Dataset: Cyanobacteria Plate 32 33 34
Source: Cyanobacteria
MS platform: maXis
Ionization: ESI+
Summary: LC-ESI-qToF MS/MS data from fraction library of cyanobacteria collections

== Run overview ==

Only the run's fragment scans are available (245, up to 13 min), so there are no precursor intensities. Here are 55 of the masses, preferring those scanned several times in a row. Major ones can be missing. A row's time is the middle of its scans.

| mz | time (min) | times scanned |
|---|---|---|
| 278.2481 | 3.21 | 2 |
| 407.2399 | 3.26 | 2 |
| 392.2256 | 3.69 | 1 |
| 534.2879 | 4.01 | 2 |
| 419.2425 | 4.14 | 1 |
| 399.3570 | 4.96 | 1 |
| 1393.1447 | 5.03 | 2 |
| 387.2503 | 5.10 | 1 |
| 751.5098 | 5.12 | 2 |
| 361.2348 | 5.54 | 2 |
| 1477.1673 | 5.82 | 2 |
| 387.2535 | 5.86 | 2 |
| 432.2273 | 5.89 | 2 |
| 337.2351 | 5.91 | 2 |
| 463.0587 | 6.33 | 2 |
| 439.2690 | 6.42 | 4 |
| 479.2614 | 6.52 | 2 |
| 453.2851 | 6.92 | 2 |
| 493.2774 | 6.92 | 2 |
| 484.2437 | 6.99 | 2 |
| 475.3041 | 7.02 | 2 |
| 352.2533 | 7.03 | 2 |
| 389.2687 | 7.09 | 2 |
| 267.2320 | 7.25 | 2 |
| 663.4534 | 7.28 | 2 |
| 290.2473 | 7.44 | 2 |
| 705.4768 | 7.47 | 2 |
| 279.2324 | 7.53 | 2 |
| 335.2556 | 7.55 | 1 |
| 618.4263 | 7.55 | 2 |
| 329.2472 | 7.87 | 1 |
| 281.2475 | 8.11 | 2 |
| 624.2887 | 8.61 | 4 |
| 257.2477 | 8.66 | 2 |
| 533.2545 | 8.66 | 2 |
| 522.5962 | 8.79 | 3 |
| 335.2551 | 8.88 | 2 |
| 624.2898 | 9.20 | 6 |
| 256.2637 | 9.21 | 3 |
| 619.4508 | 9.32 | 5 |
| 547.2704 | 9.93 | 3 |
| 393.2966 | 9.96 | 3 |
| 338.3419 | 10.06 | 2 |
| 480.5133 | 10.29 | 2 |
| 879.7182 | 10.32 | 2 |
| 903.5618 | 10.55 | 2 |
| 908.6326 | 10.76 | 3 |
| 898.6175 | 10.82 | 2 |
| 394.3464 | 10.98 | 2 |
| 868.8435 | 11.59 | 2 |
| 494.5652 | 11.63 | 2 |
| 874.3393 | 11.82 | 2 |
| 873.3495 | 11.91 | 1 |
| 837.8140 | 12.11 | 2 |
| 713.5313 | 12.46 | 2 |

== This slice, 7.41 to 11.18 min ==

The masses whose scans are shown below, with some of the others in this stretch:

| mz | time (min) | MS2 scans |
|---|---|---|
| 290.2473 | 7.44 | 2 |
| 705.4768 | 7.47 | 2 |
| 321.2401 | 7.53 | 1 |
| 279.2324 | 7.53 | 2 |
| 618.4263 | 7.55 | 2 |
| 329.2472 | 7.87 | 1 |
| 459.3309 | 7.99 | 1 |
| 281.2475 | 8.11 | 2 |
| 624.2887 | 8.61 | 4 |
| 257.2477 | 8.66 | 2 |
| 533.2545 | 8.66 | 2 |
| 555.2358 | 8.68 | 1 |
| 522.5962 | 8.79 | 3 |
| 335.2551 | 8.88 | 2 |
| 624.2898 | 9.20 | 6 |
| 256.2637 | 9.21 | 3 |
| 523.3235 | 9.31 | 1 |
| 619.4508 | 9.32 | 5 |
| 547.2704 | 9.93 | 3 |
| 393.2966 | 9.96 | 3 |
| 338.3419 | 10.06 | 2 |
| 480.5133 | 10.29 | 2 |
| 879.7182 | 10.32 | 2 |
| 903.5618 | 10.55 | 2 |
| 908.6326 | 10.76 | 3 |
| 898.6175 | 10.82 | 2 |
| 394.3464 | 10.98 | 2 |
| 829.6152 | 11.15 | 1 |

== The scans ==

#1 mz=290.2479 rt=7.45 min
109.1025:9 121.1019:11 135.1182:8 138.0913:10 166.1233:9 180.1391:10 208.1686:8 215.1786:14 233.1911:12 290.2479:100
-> Ion formula C19H32NO+; adduct and structure open.
Peak formulas, by exact mass:
121.1019 C9H13+
138.0913 C8H12NO+
166.1233 C10H16NO+
180.1391 C11H18NO+
208.1686 C13H22NO+ (loss of C6H10)
215.1786 C16H23+ (loss of C3H9NO)
233.1911 C16H25O+ (loss of C3H7N)
290.2479 C19H32NO+ (precursor)

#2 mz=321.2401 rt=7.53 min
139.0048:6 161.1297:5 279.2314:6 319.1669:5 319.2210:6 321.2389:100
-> Tentative composition C18H34NaO3+.

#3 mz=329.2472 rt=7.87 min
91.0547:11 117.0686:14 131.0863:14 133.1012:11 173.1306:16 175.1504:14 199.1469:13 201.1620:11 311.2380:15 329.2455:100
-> Ion formula C22H33O2+; adduct and structure open. A better scan would help confirm this.

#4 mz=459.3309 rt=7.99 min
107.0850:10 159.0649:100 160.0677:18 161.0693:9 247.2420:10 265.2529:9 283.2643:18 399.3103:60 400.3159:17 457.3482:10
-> Tentative composition C25H47O7+. Class: Fatty Acyls.
Peak formulas, by exact mass:
107.0850 C8H11+
159.0649 C7H11O4+
247.2420 C18H31+
265.2529 C18H33O+
283.2643 C18H35O2+
399.3103 C23H43O5+ (loss of C2H4O2)

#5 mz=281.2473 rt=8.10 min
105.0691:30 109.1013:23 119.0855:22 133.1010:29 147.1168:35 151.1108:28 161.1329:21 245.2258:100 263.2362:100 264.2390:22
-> Likely formula C18H32O2 ([M+H]+, ion C18H33O2+). Class: Fatty Acyls.
Peak formulas, by exact mass:
105.0691 C8H9+
109.1013 C8H13+
119.0855 C9H11+
133.1010 C10H13+
147.1168 C11H15+
151.1108 C10H15O+
245.2258 C18H29+ (loss of 2 H2O)
263.2362 C18H31O+ (loss of H2O)

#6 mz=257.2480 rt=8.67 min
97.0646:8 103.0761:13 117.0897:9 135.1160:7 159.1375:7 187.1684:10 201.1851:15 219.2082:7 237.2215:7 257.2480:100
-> Ion formula C16H33O2+; adduct and structure open.

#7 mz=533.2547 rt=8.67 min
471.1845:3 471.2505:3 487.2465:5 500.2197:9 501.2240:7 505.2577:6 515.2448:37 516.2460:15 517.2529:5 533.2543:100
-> Tentative composition C33H33N4O3+.
Peak formulas, by exact mass:
471.1845 C30H23N4O2+
487.2465 C32H31N4O+ (loss of CH2O2)
500.2197 C32H28N4O2+•
505.2577 C32H33N4O2+ (loss of CO)
515.2448 C33H31N4O2+ (loss of H2O)
533.2543 C33H33N4O3+ (precursor)

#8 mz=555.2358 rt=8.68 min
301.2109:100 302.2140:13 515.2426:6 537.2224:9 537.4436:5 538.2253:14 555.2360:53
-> Tentative composition C33H32N4NaO3+. Another ion of the same compound would help confirm this.

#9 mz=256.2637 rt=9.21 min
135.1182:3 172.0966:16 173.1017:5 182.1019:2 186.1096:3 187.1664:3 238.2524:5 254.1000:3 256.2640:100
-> Tentative composition C16H34NO+.

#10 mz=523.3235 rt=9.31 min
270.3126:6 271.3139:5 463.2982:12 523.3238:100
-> Tentative composition C27H48NaO8+. A better scan would help confirm this.

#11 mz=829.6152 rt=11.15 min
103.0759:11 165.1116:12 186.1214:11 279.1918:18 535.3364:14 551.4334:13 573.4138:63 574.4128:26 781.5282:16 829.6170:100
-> Low-mass fragments fit 103.0759 C5H11O2+. No formula scored well. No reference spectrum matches.

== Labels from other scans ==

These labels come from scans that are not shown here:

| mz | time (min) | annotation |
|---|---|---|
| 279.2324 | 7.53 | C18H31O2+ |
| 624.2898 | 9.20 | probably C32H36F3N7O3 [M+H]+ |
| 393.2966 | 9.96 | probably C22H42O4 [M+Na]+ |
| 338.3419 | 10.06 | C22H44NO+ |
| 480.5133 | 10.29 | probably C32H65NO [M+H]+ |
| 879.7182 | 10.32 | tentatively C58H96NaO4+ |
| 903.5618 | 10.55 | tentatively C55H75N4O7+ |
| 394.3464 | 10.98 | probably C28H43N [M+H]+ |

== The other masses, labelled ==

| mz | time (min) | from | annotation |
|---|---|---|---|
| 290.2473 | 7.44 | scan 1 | C19H32NO+ |
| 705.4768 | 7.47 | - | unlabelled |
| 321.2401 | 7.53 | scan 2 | tentatively C18H34NaO3+ |
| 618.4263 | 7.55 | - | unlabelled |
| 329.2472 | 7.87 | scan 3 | probably C22H33O2+ |
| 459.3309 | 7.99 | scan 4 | tentatively C25H47O7+ |
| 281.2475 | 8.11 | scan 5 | probably C18H32O2 [M+H]+ |
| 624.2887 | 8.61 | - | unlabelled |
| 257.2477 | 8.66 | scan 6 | probably C16H33O2+ |
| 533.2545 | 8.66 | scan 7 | tentatively C33H33N4O3+ |
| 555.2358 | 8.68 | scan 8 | tentatively C33H32N4NaO3+ |
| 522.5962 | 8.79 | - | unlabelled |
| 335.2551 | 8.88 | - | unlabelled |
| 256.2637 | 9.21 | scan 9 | tentatively C16H34NO+ |
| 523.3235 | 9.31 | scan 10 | tentatively C27H48NaO8+ |
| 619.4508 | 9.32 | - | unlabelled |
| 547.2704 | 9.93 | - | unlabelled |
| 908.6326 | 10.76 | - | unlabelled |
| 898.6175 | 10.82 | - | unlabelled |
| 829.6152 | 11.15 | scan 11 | unlabelled |